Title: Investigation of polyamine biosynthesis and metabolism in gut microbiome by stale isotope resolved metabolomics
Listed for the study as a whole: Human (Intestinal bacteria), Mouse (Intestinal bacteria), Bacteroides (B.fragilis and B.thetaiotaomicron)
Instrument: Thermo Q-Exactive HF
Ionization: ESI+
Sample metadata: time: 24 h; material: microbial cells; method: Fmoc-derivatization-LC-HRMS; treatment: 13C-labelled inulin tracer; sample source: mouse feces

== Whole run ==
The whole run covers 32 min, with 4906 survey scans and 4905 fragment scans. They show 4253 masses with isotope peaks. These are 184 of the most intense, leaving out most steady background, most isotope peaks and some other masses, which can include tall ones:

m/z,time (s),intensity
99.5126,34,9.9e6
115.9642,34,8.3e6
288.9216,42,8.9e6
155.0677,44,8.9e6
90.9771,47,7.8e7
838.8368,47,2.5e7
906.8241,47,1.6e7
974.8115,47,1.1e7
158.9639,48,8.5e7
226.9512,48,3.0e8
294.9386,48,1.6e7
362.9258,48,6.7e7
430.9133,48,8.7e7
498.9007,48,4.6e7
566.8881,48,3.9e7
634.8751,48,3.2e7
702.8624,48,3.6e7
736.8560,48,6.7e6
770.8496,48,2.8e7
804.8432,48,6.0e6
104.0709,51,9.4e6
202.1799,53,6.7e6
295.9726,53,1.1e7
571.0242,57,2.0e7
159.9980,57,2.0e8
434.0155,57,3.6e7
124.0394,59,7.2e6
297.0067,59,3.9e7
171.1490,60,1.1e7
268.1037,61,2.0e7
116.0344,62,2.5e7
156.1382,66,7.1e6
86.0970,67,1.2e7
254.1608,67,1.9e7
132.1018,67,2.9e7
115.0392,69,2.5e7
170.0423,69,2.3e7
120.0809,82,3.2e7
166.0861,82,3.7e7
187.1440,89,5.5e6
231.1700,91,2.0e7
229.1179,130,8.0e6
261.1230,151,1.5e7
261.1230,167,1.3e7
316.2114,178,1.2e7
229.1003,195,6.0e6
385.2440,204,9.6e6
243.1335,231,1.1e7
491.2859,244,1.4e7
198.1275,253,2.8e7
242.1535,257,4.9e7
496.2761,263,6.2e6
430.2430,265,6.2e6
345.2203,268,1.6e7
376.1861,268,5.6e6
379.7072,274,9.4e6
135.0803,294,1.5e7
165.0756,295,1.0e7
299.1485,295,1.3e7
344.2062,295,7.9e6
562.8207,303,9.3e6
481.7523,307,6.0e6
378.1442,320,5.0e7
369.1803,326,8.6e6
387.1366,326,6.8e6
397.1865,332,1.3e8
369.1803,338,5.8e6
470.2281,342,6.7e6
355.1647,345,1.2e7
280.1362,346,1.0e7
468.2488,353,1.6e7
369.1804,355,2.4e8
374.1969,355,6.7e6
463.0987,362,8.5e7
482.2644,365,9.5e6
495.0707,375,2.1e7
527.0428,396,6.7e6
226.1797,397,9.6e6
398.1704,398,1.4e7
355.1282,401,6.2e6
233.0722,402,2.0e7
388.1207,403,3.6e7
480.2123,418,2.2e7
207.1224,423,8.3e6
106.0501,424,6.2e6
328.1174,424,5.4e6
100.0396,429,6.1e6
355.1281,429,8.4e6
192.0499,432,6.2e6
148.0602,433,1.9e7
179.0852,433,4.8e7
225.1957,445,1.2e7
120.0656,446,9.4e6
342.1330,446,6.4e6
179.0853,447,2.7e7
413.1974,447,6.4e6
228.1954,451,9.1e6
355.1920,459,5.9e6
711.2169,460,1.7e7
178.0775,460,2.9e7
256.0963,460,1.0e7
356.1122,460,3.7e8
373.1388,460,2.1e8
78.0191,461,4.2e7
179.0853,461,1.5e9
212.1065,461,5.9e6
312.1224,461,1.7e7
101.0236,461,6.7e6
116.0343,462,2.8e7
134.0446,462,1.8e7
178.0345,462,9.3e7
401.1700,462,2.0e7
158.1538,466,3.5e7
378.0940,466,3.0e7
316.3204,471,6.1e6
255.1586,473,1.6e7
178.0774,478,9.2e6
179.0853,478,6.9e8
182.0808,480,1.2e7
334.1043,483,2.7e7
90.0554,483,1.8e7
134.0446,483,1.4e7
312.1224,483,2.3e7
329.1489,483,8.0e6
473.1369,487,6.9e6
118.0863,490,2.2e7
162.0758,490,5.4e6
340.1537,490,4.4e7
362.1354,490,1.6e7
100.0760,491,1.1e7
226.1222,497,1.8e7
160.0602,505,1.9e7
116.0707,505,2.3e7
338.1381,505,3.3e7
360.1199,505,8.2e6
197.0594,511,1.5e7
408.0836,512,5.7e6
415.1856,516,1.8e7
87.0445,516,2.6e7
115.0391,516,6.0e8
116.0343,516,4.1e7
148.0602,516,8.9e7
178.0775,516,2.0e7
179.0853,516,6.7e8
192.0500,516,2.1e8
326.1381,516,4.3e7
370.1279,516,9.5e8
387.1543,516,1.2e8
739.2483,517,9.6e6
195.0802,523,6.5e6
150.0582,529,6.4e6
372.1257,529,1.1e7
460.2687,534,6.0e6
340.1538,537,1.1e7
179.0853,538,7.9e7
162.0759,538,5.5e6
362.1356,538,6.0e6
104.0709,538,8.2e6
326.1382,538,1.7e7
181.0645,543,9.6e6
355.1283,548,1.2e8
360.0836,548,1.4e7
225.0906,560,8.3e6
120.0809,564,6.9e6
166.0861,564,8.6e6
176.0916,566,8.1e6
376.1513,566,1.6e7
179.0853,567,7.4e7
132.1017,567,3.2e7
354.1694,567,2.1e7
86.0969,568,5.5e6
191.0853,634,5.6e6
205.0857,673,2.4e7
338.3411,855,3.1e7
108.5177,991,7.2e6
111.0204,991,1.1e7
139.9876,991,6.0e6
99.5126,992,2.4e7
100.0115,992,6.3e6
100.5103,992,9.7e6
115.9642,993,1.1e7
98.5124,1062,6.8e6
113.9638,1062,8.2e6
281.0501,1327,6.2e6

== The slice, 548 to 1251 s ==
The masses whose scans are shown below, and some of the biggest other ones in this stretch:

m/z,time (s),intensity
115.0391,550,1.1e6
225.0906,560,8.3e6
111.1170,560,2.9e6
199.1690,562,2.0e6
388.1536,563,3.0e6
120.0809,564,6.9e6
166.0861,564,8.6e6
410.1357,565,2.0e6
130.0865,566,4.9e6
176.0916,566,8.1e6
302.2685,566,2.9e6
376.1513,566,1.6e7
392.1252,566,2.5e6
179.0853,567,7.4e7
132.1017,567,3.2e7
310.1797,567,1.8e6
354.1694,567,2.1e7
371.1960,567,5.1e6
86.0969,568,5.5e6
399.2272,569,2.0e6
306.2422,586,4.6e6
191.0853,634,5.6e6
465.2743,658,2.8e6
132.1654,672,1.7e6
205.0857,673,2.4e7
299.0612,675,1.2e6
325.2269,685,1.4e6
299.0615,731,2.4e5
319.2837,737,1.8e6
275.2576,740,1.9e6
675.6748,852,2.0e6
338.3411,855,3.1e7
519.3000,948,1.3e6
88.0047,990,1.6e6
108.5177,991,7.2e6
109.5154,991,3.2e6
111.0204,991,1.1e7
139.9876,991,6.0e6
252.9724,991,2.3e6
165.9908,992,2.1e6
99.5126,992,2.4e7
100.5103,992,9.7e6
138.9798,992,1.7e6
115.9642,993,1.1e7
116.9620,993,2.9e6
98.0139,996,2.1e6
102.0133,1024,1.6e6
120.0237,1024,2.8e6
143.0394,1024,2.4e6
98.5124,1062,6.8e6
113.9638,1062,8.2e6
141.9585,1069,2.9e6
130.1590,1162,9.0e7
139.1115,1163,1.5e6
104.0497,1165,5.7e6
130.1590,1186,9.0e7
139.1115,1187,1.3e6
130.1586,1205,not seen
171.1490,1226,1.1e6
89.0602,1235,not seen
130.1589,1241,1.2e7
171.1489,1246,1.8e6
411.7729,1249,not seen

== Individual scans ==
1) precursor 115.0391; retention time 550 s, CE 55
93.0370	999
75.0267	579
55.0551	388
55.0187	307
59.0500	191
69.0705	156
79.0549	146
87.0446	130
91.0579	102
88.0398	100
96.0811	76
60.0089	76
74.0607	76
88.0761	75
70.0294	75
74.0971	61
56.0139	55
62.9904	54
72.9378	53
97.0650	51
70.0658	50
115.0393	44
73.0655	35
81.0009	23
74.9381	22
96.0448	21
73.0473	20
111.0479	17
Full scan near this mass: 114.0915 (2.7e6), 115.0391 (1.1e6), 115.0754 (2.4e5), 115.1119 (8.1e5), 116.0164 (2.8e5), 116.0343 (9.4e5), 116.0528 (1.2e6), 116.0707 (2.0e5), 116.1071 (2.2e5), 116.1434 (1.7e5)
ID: Precursor loses C2H4O2 to 55.0187. Tentative composition C5H7O3+. The call may need more than this one scan. Much of the strong signal is not assigned to this ion. The spectrum may be mixed.

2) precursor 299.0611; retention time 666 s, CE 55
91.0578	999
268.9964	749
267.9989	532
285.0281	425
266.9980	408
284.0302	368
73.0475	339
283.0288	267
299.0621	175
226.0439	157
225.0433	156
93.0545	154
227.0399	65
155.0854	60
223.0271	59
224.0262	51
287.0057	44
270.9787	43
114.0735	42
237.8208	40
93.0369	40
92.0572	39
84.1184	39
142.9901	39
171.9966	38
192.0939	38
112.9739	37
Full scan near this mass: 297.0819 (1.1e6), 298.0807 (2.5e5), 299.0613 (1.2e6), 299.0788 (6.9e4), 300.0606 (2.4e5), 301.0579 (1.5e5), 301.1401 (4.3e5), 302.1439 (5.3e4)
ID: Fragments with one fitting formula: 93.0545 C3H9O3+. No formula scored well. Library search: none.

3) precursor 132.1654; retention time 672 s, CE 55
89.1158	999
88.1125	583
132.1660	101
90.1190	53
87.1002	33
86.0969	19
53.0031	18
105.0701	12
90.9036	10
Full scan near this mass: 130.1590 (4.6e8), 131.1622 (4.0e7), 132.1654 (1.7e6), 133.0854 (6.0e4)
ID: Tentative composition C8H20N+. The selected precursor is its M+2 isotope peak.

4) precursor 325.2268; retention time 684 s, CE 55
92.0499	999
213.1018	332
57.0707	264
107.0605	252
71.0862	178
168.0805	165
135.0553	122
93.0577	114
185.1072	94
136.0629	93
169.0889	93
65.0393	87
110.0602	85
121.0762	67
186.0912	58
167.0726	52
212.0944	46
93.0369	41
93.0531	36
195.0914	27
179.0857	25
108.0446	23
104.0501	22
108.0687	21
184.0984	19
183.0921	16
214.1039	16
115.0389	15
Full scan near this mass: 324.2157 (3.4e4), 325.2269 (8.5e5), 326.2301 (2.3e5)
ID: Tentative composition C21H29N2O+.

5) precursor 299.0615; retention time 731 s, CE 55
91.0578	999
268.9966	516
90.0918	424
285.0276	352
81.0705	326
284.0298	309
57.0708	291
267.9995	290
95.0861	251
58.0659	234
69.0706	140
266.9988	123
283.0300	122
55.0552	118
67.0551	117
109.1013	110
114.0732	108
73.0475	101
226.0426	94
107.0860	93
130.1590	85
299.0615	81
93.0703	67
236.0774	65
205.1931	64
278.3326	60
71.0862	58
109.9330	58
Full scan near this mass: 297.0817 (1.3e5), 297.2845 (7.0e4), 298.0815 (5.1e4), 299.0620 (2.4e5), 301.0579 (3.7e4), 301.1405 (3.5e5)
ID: Fragments with one fitting formula: 95.0861 C7H11+, 93.0703 C7H9+, 90.0918 C4H12NO+, 81.0705 C6H9+. No formula scored well. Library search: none.

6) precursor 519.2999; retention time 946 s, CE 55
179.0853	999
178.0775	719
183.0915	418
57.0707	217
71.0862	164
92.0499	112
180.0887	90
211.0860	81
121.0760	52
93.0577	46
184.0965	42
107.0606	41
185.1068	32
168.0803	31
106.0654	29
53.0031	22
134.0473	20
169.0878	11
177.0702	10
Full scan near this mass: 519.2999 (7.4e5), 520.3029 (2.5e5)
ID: Fragments with one fitting formula: 121.0760 C7H9N2+, 92.0499 C6H6N+. No formula scored well. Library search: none.

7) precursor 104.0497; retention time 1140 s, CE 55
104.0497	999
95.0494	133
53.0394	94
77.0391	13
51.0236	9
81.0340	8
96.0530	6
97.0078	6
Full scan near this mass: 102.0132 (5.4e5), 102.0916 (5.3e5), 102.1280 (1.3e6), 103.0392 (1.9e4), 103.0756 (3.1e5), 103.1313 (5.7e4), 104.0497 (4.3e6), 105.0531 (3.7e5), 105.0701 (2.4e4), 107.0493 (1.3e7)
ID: The ion is C7H6N+.

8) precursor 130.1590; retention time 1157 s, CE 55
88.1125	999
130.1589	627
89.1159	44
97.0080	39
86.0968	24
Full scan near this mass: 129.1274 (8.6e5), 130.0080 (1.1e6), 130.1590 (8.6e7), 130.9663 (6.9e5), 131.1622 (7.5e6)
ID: The ion is C8H20N+.

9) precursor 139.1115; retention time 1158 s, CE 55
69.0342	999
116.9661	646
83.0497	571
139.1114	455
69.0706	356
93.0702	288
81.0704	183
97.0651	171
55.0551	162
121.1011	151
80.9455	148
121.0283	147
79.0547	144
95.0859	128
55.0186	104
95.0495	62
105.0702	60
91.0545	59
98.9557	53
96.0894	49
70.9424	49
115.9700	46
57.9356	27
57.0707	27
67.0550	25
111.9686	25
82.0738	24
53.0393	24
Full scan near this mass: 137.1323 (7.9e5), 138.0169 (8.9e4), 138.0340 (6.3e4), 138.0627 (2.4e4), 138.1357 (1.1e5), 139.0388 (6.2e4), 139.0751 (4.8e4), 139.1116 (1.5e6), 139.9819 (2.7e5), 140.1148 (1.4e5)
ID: Fragment formulas: 83.0497 C5H7O+, 69.0342 C4H5O+. Ion C9H15O+, likely [M+H]+ of C9H14O; structure open.

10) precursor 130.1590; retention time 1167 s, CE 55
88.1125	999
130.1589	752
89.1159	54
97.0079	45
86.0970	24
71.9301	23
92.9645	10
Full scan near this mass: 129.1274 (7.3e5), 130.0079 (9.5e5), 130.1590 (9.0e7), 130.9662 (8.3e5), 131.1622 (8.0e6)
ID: The ion is C8H20N+. Likely class: Organonitrogen compounds.

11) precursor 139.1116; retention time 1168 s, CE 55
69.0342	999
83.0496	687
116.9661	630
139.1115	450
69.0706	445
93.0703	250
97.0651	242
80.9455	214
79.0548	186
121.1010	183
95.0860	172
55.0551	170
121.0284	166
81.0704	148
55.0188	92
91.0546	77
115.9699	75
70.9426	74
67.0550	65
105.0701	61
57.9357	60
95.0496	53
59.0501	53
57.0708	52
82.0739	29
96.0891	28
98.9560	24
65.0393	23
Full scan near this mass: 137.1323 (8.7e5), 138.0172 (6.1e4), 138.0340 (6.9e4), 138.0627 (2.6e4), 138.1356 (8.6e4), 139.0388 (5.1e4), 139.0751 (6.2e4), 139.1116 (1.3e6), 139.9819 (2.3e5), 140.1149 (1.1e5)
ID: Ion C9H15O+, likely [M+H]+ of C9H14O; structure open.

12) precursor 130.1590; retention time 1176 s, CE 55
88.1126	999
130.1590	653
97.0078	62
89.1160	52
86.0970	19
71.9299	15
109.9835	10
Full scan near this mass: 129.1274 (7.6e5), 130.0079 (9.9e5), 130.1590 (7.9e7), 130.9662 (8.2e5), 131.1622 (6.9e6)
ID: The ion is C8H20N+.

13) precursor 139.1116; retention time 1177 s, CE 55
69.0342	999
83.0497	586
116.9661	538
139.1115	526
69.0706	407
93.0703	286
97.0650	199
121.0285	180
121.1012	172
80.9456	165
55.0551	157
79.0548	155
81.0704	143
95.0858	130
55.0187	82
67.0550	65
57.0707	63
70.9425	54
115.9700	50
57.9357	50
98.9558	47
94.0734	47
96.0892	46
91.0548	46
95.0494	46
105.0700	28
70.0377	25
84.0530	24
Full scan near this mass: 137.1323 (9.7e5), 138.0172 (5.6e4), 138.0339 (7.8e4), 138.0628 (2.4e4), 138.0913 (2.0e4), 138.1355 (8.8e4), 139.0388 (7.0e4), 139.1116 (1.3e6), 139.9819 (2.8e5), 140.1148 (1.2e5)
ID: Fragment formulas: 83.0497 C5H7O+, 69.0342 C4H5O+. Ion C9H15O+, likely [M+H]+ of C9H14O; structure open.

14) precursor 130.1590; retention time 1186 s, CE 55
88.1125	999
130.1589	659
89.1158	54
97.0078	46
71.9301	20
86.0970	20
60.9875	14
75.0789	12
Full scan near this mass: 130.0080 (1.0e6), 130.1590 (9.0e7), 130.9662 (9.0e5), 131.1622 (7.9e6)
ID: The ion is C8H20N+. Likely class: Organonitrogen compounds.

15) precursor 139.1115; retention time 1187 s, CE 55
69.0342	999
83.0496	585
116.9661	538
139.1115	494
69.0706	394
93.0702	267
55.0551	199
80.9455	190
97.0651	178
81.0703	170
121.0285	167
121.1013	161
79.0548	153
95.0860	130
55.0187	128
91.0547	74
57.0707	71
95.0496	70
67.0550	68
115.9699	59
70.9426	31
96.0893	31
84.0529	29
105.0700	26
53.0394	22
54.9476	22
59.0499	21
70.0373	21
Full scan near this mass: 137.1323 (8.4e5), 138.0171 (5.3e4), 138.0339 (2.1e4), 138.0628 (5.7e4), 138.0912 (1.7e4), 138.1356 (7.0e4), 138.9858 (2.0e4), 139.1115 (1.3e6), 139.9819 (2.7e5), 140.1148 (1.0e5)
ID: Assigned ions: 83.0496 C5H7O+, 69.0342 C4H5O+. Ion C9H15O+, likely [M+H]+ of C9H14O; structure open.

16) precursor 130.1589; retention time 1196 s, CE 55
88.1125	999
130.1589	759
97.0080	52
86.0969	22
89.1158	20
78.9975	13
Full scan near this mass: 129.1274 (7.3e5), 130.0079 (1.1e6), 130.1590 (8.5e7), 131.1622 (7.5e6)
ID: The ion is C8H20N+. Likely class: Organonitrogen compounds.

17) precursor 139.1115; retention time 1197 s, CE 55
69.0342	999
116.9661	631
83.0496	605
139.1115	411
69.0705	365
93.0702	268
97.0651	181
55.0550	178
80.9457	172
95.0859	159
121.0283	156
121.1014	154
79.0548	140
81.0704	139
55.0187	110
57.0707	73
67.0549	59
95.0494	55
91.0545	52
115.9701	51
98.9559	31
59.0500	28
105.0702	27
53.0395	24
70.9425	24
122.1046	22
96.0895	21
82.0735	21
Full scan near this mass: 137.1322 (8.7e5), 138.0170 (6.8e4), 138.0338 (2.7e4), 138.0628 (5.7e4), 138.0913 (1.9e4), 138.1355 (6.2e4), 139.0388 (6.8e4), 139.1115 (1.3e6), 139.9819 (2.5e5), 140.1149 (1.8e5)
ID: Assigned ions: 93.0702 C7H9+, 83.0496 C5H7O+, 69.0705 C5H9+, 69.0342 C4H5O+. Ion C9H15O+, likely [M+H]+ of C9H14O; structure open.

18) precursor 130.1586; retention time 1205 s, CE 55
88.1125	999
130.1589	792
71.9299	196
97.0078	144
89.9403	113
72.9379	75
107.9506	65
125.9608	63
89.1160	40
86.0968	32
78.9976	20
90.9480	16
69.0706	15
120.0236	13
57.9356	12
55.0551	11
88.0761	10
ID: The ion is C8H20N+. Likely class: Organonitrogen compounds.

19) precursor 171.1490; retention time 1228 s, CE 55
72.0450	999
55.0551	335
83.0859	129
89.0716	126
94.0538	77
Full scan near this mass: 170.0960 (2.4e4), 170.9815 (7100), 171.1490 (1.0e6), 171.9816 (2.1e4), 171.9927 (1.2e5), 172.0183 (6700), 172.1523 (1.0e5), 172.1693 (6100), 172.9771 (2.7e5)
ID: Ion C9H19N2O+, likely [M+H]+ of C9H18N2O; structure open.
Chance of each structure for C9H18N2O [M+H]+: 3-Cyclohexyl-1,1-dimethylurea, CN(C)C(=O)NC1CCCCC1 26% | none of these 74%

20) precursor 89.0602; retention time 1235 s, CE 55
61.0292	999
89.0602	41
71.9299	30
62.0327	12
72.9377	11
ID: The ion is C4H9O2+.
Chance of each structure for C4H8O2 [M+H]+: Ethyl acetate, CCOC(C)=O 24% | none of these 76%

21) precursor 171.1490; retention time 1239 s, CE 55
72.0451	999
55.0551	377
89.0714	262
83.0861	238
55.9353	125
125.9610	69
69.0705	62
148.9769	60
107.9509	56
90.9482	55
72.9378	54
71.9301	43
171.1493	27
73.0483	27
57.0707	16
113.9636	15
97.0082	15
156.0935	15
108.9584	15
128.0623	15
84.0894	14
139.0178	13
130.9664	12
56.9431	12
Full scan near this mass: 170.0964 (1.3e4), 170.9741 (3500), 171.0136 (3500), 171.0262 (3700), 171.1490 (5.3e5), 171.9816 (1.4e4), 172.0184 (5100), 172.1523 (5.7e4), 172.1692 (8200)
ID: Ion C9H19N2O+, likely [M+H]+ of C9H18N2O; structure open.
Chance of each structure for C9H18N2O [M+H]+: 3-Cyclohexyl-1,1-dimethylurea, CN(C)C(=O)NC1CCCCC1 25% | none of these 75%

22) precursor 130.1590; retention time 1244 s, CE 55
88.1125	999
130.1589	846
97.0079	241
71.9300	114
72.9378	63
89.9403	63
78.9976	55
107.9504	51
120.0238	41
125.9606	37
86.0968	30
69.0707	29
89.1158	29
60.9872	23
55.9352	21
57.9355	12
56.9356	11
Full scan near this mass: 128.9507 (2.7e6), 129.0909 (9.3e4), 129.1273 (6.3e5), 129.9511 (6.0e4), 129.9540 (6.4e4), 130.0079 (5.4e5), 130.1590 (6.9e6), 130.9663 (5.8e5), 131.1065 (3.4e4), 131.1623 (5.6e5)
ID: The ion is C8H20N+. Likely class: Organonitrogen compounds.

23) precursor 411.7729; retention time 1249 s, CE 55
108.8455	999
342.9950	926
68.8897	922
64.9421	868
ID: Likely inorganic or metal-containing ion.

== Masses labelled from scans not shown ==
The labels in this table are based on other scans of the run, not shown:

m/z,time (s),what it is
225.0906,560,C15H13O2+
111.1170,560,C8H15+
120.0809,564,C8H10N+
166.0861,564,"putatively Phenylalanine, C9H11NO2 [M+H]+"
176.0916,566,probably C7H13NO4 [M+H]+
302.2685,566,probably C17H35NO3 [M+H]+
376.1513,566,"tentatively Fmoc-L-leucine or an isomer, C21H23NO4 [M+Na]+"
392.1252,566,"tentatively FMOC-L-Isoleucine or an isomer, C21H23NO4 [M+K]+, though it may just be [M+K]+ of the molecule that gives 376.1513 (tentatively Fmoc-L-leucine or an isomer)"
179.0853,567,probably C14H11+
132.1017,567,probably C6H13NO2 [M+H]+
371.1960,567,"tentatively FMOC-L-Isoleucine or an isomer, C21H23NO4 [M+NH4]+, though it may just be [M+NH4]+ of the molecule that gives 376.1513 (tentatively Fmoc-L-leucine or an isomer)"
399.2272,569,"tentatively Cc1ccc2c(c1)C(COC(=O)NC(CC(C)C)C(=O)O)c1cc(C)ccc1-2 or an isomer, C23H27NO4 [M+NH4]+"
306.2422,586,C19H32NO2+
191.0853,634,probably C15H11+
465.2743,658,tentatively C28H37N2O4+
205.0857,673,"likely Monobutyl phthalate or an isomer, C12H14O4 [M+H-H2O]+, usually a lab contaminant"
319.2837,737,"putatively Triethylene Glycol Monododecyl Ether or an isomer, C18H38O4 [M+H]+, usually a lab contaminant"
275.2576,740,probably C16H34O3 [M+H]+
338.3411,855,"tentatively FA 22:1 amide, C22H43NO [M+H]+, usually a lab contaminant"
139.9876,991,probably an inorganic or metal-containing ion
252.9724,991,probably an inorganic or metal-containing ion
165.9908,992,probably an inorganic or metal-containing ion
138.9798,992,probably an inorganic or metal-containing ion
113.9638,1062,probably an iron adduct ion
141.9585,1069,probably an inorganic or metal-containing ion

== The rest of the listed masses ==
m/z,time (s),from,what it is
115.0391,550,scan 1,tentatively C5H7O3+ (the spectrum may be mixed)
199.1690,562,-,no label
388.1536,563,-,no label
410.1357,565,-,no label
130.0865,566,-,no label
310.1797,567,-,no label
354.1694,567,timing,probably [M+H]+ of the molecule that gives 376.1513 (tentatively Fmoc-L-leucine or an isomer)
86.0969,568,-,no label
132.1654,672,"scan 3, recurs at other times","perhaps an isotope peak of C8H20N+ (perhaps background, or a peak's tail)"
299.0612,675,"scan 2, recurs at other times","no label (perhaps background, or a peak's tail)"
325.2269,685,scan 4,tentatively C21H29N2O+
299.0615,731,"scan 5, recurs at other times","no label (perhaps background, or a peak's tail)"
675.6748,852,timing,"probably [2M+H]+ of the molecule that gives 338.3411 (tentatively FA 22:1 amide), usually a lab contaminant"
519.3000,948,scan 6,no label
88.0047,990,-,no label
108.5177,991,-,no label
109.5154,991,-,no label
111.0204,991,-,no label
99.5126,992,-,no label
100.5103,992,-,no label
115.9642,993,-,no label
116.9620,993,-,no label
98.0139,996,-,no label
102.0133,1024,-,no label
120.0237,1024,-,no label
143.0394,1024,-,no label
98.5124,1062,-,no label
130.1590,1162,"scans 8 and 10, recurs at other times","C8H20N+ (perhaps background, or a peak's tail)"
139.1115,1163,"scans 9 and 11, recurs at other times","probably C9H14O [M+H]+ (perhaps background, or a peak's tail)"
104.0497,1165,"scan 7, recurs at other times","probably C7H6N+ (perhaps background, or a peak's tail)"
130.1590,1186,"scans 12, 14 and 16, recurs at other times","C8H20N+ (perhaps background, or a peak's tail)"
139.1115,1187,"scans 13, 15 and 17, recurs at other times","probably C9H14O [M+H]+ (perhaps background, or a peak's tail)"
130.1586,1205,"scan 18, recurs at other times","C8H20N+ (not in the survey scan, so doubtful) (perhaps background, or a peak's tail)"
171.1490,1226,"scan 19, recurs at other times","probably C9H18N2O [M+H]+ (perhaps background, or a peak's tail)"
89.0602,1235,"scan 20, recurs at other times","C4H9O2+ (not in the survey scan, so doubtful) (perhaps background, or a peak's tail)"
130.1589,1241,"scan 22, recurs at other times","C8H20N+ (perhaps background, or a peak's tail)"
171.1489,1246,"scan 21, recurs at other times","probably C9H18N2O [M+H]+ (perhaps background, or a peak's tail)"
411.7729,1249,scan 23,"probably an inorganic or metal-containing ion (not in the survey scan, so doubtful)"

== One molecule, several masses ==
- At 566 s, 2 masses probably come from one molecule, tentatively Fmoc-L-leucine or an isomer (C21H23NO4): 376.1513 [M+Na]+ and 354.1694 [M+H]+.
- At 855 s, 2 masses probably come from one molecule, tentatively FA 22:1 amide (C22H43NO), usually a lab contaminant: 338.3411 [M+H]+ and 675.6748 [2M+H]+.